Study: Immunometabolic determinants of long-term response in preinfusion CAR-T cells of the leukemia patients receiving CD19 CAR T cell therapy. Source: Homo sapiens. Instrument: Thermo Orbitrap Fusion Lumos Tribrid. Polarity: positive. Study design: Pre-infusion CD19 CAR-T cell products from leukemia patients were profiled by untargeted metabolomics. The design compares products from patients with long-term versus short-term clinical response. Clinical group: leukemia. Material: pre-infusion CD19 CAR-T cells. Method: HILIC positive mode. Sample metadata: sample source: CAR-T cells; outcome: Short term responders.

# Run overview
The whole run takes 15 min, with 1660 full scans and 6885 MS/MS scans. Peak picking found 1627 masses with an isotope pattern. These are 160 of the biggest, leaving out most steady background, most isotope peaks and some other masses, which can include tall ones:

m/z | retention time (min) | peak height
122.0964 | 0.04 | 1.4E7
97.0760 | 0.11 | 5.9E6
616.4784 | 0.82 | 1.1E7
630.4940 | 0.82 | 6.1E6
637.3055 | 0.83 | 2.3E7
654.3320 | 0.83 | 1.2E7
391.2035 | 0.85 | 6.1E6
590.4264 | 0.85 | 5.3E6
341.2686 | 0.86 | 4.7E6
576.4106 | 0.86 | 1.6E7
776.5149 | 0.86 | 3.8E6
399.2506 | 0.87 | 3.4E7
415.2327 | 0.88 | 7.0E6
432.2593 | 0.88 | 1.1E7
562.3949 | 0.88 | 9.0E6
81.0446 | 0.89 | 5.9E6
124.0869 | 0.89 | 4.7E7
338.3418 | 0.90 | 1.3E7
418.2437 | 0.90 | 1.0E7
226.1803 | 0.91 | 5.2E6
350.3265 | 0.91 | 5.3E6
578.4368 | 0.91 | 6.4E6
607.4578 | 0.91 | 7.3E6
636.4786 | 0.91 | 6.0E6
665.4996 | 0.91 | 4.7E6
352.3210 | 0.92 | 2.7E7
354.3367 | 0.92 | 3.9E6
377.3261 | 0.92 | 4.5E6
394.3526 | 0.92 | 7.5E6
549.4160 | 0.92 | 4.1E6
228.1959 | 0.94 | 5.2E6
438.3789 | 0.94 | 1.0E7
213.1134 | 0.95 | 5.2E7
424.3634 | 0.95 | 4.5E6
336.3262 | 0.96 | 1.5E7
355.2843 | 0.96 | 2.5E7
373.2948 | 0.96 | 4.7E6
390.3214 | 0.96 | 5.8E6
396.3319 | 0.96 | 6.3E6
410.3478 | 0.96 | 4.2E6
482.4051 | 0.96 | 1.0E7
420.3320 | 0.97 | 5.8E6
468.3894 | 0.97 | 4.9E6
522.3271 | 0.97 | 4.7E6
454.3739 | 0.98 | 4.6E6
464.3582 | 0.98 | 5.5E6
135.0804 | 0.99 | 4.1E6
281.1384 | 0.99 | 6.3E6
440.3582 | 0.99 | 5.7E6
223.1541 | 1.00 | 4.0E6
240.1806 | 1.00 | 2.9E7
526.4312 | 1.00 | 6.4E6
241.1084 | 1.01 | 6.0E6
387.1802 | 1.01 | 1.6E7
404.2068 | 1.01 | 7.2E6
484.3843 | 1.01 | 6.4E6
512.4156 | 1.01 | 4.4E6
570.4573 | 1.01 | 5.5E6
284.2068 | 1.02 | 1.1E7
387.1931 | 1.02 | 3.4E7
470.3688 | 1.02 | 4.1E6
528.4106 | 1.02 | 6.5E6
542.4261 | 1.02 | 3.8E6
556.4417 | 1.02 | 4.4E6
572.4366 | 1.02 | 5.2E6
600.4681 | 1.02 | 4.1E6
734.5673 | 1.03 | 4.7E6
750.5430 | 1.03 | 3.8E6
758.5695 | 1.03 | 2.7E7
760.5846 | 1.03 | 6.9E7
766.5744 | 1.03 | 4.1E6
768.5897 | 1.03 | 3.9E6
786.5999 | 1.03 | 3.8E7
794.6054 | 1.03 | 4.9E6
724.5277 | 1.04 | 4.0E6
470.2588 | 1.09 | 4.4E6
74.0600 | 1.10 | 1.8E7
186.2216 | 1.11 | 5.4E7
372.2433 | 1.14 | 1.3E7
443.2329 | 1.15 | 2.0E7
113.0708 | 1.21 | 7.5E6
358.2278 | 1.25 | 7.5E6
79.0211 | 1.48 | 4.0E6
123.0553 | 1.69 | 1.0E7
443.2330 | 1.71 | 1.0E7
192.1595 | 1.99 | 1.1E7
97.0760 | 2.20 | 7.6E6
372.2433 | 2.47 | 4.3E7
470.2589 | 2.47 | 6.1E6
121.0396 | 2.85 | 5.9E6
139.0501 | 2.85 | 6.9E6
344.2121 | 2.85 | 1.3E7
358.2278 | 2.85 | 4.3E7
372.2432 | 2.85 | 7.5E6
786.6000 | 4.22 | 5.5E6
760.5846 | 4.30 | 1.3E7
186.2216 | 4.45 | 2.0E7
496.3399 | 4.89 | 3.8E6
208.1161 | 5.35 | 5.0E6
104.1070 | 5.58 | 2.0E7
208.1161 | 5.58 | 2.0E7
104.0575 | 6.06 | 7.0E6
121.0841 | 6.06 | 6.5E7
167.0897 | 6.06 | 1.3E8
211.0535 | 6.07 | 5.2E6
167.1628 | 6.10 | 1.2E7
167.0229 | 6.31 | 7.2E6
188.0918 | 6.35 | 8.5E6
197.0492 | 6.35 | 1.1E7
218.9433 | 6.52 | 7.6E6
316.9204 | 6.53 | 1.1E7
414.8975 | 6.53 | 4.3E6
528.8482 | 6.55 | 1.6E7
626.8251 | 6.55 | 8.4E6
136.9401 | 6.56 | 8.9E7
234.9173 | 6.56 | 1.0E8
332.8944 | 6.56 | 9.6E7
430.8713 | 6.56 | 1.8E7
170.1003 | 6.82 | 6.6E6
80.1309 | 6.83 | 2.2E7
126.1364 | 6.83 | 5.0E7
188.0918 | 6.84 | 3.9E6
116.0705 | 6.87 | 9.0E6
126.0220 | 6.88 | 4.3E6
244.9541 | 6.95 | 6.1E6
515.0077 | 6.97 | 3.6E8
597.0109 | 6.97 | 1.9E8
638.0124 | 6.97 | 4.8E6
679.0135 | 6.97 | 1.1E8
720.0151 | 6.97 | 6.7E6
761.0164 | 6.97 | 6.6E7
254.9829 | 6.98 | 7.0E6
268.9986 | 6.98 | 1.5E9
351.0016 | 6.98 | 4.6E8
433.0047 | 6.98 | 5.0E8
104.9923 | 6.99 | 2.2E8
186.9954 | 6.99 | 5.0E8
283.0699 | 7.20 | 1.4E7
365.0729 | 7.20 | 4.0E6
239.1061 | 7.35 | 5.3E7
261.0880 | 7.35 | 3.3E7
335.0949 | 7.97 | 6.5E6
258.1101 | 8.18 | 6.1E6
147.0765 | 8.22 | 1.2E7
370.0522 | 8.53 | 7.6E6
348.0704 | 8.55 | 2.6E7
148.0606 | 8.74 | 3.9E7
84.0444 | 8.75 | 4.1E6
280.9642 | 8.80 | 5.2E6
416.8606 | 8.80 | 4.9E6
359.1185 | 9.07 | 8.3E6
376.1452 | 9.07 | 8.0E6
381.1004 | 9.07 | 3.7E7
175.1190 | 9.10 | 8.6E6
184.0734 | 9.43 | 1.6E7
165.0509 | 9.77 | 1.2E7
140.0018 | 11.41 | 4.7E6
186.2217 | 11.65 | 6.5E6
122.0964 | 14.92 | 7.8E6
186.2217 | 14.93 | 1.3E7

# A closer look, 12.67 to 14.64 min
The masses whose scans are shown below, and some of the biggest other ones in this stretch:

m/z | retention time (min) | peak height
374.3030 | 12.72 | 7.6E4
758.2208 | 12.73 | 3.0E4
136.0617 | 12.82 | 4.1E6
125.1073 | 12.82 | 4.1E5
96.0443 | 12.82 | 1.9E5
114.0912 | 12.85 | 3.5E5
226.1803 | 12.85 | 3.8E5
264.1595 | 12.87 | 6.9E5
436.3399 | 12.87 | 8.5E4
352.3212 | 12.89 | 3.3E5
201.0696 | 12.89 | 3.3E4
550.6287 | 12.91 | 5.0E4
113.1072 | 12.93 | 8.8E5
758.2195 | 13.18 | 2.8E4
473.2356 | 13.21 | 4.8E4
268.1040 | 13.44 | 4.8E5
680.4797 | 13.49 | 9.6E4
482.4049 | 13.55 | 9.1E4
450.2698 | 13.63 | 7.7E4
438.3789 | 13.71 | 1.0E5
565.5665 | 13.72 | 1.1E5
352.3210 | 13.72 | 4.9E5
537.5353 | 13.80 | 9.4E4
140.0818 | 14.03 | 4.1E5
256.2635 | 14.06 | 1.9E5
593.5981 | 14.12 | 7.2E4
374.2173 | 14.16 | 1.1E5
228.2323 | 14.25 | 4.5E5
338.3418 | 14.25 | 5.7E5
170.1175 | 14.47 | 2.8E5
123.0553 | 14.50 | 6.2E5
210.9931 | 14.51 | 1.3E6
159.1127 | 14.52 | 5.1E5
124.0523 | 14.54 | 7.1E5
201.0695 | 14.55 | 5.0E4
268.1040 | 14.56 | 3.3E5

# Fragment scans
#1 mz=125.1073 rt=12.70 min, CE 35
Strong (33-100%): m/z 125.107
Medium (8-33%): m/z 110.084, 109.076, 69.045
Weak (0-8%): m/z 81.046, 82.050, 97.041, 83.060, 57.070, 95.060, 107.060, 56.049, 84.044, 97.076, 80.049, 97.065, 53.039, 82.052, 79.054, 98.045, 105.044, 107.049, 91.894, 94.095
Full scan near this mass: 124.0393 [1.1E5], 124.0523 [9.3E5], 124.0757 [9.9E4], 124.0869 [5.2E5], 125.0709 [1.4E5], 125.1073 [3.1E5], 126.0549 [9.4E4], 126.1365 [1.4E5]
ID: The ion is C7H13N2+.
Assigned peaks:
53.039: C4H5+ (C3H8N2 lost)
56.049: C3H6N+ (C4H7N lost)
57.070: C4H9+ (C3H4N2 lost)
69.045: C3H5N2+ (C4H8 lost)
79.054: C6H7+ (CH6N2 lost)
80.049: C5H6N+ (C2H7N lost)
83.060: C4H7N2+ (C3H6 lost)
95.060: C5H7N2+ (C2H6 lost)
97.076: C5H9N2+ (C2H4 lost)
109.076: C6H9N2+ (CH4 lost)
125.107: C7H13N2+ (precursor)

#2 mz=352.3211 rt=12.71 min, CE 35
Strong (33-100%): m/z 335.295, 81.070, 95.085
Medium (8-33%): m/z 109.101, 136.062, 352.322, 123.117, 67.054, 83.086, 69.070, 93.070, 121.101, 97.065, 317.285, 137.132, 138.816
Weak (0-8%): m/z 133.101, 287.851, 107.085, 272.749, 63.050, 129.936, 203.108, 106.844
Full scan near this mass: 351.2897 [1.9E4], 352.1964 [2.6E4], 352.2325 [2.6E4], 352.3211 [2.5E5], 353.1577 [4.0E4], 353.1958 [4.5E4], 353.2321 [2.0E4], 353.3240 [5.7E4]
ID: The ion is C22H42NO2+.
Assigned peaks:
67.054: C5H7+
69.070: C5H9+
81.070: C6H9+
83.086: C6H11+
93.070: C7H9+
95.085: C7H11+
97.065: C6H9O+
107.085: C8H11+
109.101: C8H13+
121.101: C9H13+
123.117: C9H15+
133.101: C10H13+
137.132: C10H17+
335.295: C22H39O2+ (NH3 lost)
352.322: C22H42NO2+ (precursor)

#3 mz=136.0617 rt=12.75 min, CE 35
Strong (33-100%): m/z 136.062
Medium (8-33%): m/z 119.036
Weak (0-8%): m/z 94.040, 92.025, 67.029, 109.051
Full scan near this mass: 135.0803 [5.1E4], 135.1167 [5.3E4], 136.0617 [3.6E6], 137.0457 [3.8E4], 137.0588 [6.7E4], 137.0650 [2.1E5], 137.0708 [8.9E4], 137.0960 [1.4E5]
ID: Neutral formula C5H5N5 ([M+H]+); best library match Adenine, SMILES Nc1ncnc2[nH]cnc12. No standard was run, so an isomer is possible. Compound class: Organoheterocyclic compounds / Imidazopyrimidines.
Assigned peaks:
67.029: C3H3N2+ (C2H3N3 lost)
92.025: C4H2N3+ (CH4N2 lost)
94.040: C4H4N3+ (CH2N2 lost)
109.051: C4H5N4+ (HCN lost)
119.036: C5H3N4+ (NH3 lost)
136.062: C5H6N5+ (precursor)

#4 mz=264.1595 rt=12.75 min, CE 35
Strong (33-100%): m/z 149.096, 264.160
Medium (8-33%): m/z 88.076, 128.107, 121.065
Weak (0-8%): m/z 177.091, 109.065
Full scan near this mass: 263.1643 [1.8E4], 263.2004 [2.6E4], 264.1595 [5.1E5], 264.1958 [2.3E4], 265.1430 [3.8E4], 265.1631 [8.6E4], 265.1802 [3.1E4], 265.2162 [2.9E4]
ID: The ion is C15H22NO3+. Class: Organooxygen compounds.
Assigned peaks:
88.076: C4H10NO+
109.065: C7H9O+
121.065: C8H9O+
128.107: C7H14NO+
149.096: C10H13O+
177.091: C11H13O2+ (C4H9NO lost)
264.160: C15H22NO3+ (precursor)

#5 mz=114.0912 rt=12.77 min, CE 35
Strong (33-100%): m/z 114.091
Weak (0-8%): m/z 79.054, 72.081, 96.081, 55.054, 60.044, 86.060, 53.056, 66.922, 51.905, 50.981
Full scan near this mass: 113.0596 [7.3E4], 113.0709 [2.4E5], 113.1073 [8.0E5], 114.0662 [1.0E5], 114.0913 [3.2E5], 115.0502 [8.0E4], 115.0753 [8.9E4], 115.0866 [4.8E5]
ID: The ion is C6H12NO+.
Assigned peaks:
55.054: C4H7+ (C2H5NO lost)
60.044: C2H6NO+ (C4H6 lost)
72.081: C4H10N+ (C2H2O lost)
79.054: C6H7+ (H2O + NH3 lost)
86.060: C4H8NO+ (C2H4 lost)
96.081: C6H10N+ (H2O lost)
114.091: C6H12NO+ (precursor)

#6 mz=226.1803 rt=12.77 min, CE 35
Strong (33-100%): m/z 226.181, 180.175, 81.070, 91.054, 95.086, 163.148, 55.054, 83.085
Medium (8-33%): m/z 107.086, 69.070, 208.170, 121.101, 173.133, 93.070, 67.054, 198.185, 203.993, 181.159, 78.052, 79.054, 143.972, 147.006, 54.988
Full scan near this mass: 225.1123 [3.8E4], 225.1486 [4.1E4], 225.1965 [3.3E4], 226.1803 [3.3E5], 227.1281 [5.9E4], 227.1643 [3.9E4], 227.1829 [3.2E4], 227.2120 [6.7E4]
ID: The ion is C13H24NO2+.
Assigned peaks:
55.054: C4H7+
67.054: C5H7+
69.070: C5H9+
79.054: C6H7+
81.070: C6H9+
83.085: C6H11+
91.054: C7H7+
93.070: C7H9+
95.086: C7H11+
107.086: C8H11+
121.101: C9H13+
163.148: C12H19+ (CH5NO2 lost)
173.133: C13H17+ (2 H2O + NH3 lost)
180.175: C12H22N+ (CH2O2 lost)
181.159: C12H21O+ (CH3NO lost)
198.185: C12H24NO+ (CO lost)
208.170: C13H22NO+ (H2O lost)
226.181: C13H24NO2+ (precursor)

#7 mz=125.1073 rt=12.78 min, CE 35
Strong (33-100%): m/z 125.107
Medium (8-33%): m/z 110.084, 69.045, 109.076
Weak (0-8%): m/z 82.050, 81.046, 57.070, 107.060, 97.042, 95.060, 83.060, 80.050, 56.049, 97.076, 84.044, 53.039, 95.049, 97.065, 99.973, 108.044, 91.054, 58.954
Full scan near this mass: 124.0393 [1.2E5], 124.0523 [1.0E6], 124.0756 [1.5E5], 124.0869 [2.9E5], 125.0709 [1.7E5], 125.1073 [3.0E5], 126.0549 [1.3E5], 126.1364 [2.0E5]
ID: The ion is C7H13N2+.
Assigned peaks:
53.039: C4H5+ (C3H8N2 lost)
56.049: C3H6N+ (C4H7N lost)
57.070: C4H9+ (C3H4N2 lost)
69.045: C3H5N2+ (C4H8 lost)
80.050: C5H6N+ (C2H7N lost)
83.060: C4H7N2+ (C3H6 lost)
95.060: C5H7N2+ (C2H6 lost)
97.076: C5H9N2+ (C2H4 lost)
109.076: C6H9N2+ (CH4 lost)
125.107: C7H13N2+ (precursor)

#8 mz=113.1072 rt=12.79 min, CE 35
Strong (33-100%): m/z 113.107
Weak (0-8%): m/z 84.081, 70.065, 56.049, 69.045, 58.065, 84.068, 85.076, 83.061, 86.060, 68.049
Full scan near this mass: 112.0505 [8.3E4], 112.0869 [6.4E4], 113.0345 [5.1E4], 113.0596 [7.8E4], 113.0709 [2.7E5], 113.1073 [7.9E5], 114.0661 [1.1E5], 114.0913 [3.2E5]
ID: Level 3: C6H12N2 | [M+H]+ | 1,4-Diazabicyclo[2.2.2]octane or isomer | C1CN2CCN1CC2. Belongs to Organoheterocyclic compounds > Diazinanes.
Assigned peaks:
56.049: C3H6N+ (C3H7N lost)
58.065: C3H8N+ (C3H5N lost)
70.065: C4H8N+ (C2H5N lost)
84.081: C5H10N+ (CH3N lost)
113.107: C6H13N2+ (precursor)

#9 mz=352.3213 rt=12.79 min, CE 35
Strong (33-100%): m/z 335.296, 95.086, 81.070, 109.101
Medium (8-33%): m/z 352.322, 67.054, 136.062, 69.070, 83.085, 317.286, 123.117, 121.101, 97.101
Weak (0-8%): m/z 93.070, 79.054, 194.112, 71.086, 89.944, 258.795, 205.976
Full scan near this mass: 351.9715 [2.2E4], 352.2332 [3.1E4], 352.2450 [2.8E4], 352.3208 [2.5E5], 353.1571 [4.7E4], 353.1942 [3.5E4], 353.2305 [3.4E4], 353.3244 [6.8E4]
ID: The ion is C22H42NO2+.
Assigned peaks:
67.054: C5H7+
69.070: C5H9+
71.086: C5H11+
79.054: C6H7+
81.070: C6H9+
83.085: C6H11+
93.070: C7H9+
95.086: C7H11+
97.101: C7H13+
109.101: C8H13+
121.101: C9H13+
123.117: C9H15+
335.296: C22H39O2+ (NH3 lost)
352.322: C22H42NO2+ (precursor)

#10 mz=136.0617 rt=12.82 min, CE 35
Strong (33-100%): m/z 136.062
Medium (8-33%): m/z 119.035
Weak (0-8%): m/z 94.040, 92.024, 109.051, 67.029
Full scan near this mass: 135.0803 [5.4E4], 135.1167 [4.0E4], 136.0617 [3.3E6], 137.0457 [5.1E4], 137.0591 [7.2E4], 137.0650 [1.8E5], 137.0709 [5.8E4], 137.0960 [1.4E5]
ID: Neutral formula C5H5N5 ([M+H]+); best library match Adenine, SMILES Nc1ncnc2[nH]cnc12. Belongs to Imidazopyrimidines.
Assigned peaks:
67.029: C3H3N2+ (C2H3N3 lost)
92.024: C4H2N3+ (CH4N2 lost)
94.040: C4H4N3+ (CH2N2 lost)
109.051: C4H5N4+ (HCN lost)
119.035: C5H3N4+ (NH3 lost)
136.062: C5H6N5+ (precursor)

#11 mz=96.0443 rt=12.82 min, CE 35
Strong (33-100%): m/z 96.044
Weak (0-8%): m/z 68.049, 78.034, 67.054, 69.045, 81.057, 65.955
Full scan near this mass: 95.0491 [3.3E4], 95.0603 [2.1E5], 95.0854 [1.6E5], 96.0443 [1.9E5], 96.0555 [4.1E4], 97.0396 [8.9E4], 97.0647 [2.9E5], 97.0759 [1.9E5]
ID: Ion C5H6NO+, likely [M+H]+ of C5H5NO; structure open. This scan alone may not settle the call.
Assigned peaks:
68.049: C4H6N+ (CO lost)
78.034: C5H4N+ (H2O lost)
96.044: C5H6NO+ (precursor)
Ranked candidates for C5H5NO [M+H]+:
2-Pyridone, O=c1cccc[nH]1, p=0.33
4-Pyridinol, O=c1cc[nH]cc1, p=0.07
3-hydroxypyridine, Oc1cccnc1, p=0.06
none of these, p=0.54

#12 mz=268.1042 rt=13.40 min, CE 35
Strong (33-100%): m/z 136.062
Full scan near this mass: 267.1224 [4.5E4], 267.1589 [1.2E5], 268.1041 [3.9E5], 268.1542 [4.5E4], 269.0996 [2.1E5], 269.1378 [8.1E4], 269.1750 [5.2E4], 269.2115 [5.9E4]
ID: Best ion formula, uncertain: C10H14N5O4+.
Assigned peaks:
136.062: C5H6N5+
Ranked candidates for C10H13N5O4 [M+H]+:
2-(hydroxymethyl)-5-(2-imino-1H-purin-9-yl)oxolane-3,4-diol, N=c1nc2c(c[nH]1)ncn2C1OC(CO)C(O)C1O, p=0.17
Adenosine, Nc1ncnc2c1ncn2C1OC(CO)C(O)C1O, p=0.07
Nc1nncc2c1ncn2C1OC(CO)C(O)C1O, p=0.05
none of these, p=0.71

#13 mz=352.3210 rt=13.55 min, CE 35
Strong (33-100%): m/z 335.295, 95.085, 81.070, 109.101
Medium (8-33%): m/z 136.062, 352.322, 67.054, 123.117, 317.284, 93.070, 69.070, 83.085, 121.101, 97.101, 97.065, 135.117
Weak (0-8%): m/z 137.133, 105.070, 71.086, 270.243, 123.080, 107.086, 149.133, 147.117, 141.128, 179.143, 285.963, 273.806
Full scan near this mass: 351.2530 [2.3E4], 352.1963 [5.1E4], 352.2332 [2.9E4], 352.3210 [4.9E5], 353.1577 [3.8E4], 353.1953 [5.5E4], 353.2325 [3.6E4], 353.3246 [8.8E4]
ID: The ion is C22H42NO2+.
Assigned peaks:
67.054: C5H7+
69.070: C5H9+
71.086: C5H11+
81.070: C6H9+
83.085: C6H11+
93.070: C7H9+
95.085: C7H11+
97.065: C6H9O+
97.101: C7H13+
105.070: C8H9+
107.086: C8H11+
109.101: C8H13+
121.101: C9H13+
123.080: C8H11O+
123.117: C9H15+
135.117: C10H15+
137.133: C10H17+
141.128: C9H17O+
147.117: C11H15+
149.133: C11H17+
179.143: C12H19O+
270.243: C16H32NO2+ (C6H10 lost)
317.284: C22H37O+ (H2O + NH3 lost)
335.295: C22H39O2+ (NH3 lost)
352.322: C22H42NO2+ (precursor)

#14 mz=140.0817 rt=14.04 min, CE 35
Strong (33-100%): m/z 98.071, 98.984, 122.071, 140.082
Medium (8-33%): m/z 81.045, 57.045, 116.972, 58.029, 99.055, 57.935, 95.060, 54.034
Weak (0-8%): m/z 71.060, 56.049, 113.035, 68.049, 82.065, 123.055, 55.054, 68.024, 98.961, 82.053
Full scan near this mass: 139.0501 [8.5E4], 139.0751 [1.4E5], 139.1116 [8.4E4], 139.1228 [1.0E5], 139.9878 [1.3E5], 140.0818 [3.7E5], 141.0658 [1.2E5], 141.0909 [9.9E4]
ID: Ion C6H10N3O+, likely [M+H]+ of C6H9N3O; structure open. Class: Organonitrogen compounds.
Assigned peaks:
54.034: C3H4N+ (C3H6N2O lost)
55.054: C4H7+ (C2H3N3O lost)
56.049: C3H6N+ (C3H4N2O lost)
57.045: C2H5N2+ (C4H5NO lost)
58.029: C2H4NO+ (C4H6N2 lost)
68.049: C4H6N+ (C2H4N2O lost)
71.060: C3H7N2+ (C3H3NO lost)
81.045: C4H5N2+ (C2H5NO lost)
82.065: C5H8N+ (CH2N2O lost)
95.060: C5H7N2+ (CH3NO lost)
98.071: C4H8N3+ (C2H2O lost)
99.055: C4H7N2O+ (C2H3N lost)
122.071: C6H8N3+ (H2O lost)
123.055: C6H7N2O+ (NH3 lost)
140.082: C6H10N3O+ (precursor)
Ranked candidates:
N-(3-methyl-1H-imidazol-3-ium-5-yl)acetamide, CC(=O)Nc1c[n+](C)c[nH]1 as [M+H]+, p=0.05
N-(1-methylpyrazol-4-yl)acetamide, CC(=O)Nc1cnn(C)c1 as [M+H]+, p=0.05
none of these, p=0.90

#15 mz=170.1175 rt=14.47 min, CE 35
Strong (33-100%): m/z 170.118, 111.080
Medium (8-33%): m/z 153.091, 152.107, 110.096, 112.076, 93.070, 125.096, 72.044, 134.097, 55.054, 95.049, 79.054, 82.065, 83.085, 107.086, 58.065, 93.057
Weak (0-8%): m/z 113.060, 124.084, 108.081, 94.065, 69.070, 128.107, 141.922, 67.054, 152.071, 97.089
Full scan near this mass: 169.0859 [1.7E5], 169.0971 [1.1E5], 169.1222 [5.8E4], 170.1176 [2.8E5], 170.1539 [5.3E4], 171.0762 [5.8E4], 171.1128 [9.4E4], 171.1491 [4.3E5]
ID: The ion is C9H16NO2+.
Assigned peaks:
55.054: C4H7+
58.065: C3H8N+
67.054: C5H7+
69.070: C5H9+
72.044: C3H6NO+ (C6H10O lost)
79.054: C6H7+ (C3H9NO2 lost)
82.065: C5H8N+ (C4H8O2 lost)
83.085: C6H11+ (C3H5NO2 lost)
93.057: C6H7N+•
93.070: C7H9+ (C2H7NO2 lost)
94.065: C6H8N+ (C3H8O2 lost)
95.049: C6H7O+ (C3H9NO lost)
107.086: C8H11+ (CH5NO2 lost)
108.081: C7H10N+ (C2H6O2 lost)
110.096: C7H12N+ (C2H4O2 lost)
111.080: C7H11O+ (C2H5NO lost)
112.076: C6H10NO+ (C3H6O lost)
113.060: C6H9O2+ (C3H7N lost)
125.096: C8H13O+ (CH3NO lost)
128.107: C7H14NO+ (C2H2O lost)
134.097: C9H12N+ (2 H2O lost)
152.107: C9H14NO+ (H2O lost)
153.091: C9H13O2+ (NH3 lost)
170.118: C9H16NO2+ (precursor)

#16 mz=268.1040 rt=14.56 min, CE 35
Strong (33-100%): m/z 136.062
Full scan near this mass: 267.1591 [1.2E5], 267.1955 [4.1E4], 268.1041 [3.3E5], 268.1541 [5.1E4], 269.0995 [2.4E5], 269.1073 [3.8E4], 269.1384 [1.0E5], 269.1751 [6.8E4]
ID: Best ion formula, uncertain: C10H14N5O4+.
Assigned peaks:
136.062: C5H6N5+
Ranked candidates for C10H13N5O4 [M+H]+:
2-(hydroxymethyl)-5-(2-imino-1H-purin-9-yl)oxolane-3,4-diol, N=c1nc2c(c[nH]1)ncn2C1OC(CO)C(O)C1O, p=0.17
Adenosine, Nc1ncnc2c1ncn2C1OC(CO)C(O)C1O, p=0.08
Nc1nncc2c1ncn2C1OC(CO)C(O)C1O, p=0.06
none of these, p=0.69

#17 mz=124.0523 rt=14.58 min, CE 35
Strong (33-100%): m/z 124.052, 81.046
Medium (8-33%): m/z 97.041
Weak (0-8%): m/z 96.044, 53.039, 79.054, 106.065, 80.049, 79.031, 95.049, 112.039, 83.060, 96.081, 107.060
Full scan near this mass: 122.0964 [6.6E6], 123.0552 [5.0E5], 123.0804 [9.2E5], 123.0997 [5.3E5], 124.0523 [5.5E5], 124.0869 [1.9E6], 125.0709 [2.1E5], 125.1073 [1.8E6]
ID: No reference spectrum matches. Candidate ion formulas, none certain: C3H11NO2P+ 0.08. Mass differences fit HCN to 97.041, HNCO to 81.046. Small ions: 96.044 C5H6NO+, 95.049 C6H7O+, 80.049 C5H6N+, 79.054 C6H7+, 53.039 C4H5+. The spectrum may be mixed.

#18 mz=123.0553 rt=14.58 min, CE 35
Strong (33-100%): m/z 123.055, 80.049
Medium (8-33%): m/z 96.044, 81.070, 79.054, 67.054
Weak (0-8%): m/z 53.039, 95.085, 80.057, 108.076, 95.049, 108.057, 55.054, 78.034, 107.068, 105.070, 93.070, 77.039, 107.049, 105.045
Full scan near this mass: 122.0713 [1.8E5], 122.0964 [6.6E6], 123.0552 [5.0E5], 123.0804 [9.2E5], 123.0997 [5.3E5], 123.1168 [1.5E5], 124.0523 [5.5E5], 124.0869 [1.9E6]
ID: Tentatively Nicotinamide, NC(=O)c1cccnc1 (C6H6N2O, [M+H]+). The spectrum may be mixed.
Assigned peaks:
53.039: C4H5+ (C2H2N2O lost)
55.054: C4H7+ (C2N2O lost)
67.054: C5H7+ (CN2O lost)
78.034: C5H4N+ (CH3NO lost)
80.049: C5H6N+ (HNCO lost)
96.044: C5H6NO+ (HCN lost)
105.045: C6H5N2+ (H2O lost)
123.055: C6H7N2O+ (precursor)
Ranked candidates for C6H6N2O [M+H]+:
Nicotinamide, NC(=O)c1cccnc1, p=0.51
none of these, p=0.49

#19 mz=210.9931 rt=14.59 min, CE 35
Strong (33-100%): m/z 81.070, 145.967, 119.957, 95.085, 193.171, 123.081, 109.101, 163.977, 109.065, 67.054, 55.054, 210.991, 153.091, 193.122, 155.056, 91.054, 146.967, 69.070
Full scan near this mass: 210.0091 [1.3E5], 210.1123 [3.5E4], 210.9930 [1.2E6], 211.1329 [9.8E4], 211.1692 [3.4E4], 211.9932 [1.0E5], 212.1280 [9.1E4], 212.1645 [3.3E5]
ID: Likely inorganic or metal-containing ion. This scan alone may not settle the call.

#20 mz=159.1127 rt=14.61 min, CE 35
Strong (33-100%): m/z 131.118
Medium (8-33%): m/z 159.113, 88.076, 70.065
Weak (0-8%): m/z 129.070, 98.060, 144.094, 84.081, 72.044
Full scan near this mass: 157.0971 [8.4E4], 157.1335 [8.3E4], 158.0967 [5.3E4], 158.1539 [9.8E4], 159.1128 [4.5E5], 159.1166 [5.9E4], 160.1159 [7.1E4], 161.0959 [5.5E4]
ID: [M+H]+ of C7H14N2O2, probably 4-(2-hydroxyethyl)piperazine-1-carbaldehyde, O=CN1CCN(CCO)CC1. Class: Diazinanes.
Assigned peaks:
70.065: C4H8N+ (C3H7NO2 lost)
72.044: C3H6NO+ (C4H9NO lost)
84.081: C5H10N+ (C2H5NO2 lost)
88.076: C4H10NO+ (C3H5NO lost)
98.060: C5H8NO+ (C2H7NO lost)
131.118: C6H15N2O+ (CO lost)
159.113: C7H15N2O2+ (precursor)
Ranked candidates for C7H14N2O2 [M+H]+:
4-(2-hydroxyethyl)piperazine-1-carbaldehyde, O=CN1CCN(CCO)CC1, p=0.73
1-(2-hydroxyethyl)-3-methylpiperazin-2-one, CC1NCCN(CCO)C1=O, p=0.03
none of these, p=0.24

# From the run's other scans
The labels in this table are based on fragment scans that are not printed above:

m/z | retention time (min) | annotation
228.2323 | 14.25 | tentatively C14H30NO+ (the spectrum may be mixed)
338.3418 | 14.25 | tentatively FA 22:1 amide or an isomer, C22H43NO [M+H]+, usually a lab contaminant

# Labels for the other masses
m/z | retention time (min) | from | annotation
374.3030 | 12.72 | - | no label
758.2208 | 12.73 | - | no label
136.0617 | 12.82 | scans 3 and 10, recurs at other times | putatively Adenine, C5H5N5 [M+H]+ (perhaps background, or a peak's tail)
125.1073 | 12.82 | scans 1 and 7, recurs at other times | C7H13N2+ (perhaps background, or a peak's tail)
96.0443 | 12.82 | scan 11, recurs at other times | probably C5H5NO [M+H]+ (perhaps background, or a peak's tail)
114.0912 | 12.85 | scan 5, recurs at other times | C6H12NO+ (perhaps background, or a peak's tail)
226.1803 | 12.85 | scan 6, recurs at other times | C13H24NO2+ (perhaps background, or a peak's tail)
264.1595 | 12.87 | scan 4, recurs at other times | C15H22NO3+ (perhaps background, or a peak's tail)
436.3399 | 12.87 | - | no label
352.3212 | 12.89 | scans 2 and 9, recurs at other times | C22H42NO2+ (perhaps background, or a peak's tail)
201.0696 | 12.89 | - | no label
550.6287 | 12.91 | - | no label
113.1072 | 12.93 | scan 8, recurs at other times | tentatively 1,4-Diazabicyclo[2.2.2]octane or an isomer, C6H12N2 [M+H]+, usually a lab contaminant (perhaps background, or a peak's tail)
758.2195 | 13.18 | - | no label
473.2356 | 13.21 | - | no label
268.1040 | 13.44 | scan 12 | tentatively C10H14N5O4+
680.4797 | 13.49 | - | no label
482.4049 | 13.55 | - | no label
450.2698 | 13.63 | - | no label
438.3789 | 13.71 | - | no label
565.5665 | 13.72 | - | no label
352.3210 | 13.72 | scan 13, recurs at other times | C22H42NO2+ (perhaps background, or a peak's tail)
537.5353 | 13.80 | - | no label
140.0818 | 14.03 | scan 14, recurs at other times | probably C6H9N3O [M+H]+ (perhaps background, or a peak's tail)
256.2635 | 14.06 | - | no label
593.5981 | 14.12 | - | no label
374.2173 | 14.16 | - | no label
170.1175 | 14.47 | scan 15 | C9H16NO2+
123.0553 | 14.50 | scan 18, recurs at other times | tentatively Nicotinamide, C6H6N2O [M+H]+ (the spectrum may be mixed) (perhaps background, or a peak's tail)
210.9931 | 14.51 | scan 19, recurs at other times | probably an inorganic or metal-containing ion (perhaps background, or a peak's tail)
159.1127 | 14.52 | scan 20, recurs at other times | likely 4-(2-hydroxyethyl)piperazine-1-carbaldehyde, C7H14N2O2 [M+H]+, usually a lab contaminant (perhaps background, or a peak's tail)
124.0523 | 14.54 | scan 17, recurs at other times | no label (perhaps background, or a peak's tail)
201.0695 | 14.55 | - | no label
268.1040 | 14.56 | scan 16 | tentatively C10H14N5O4+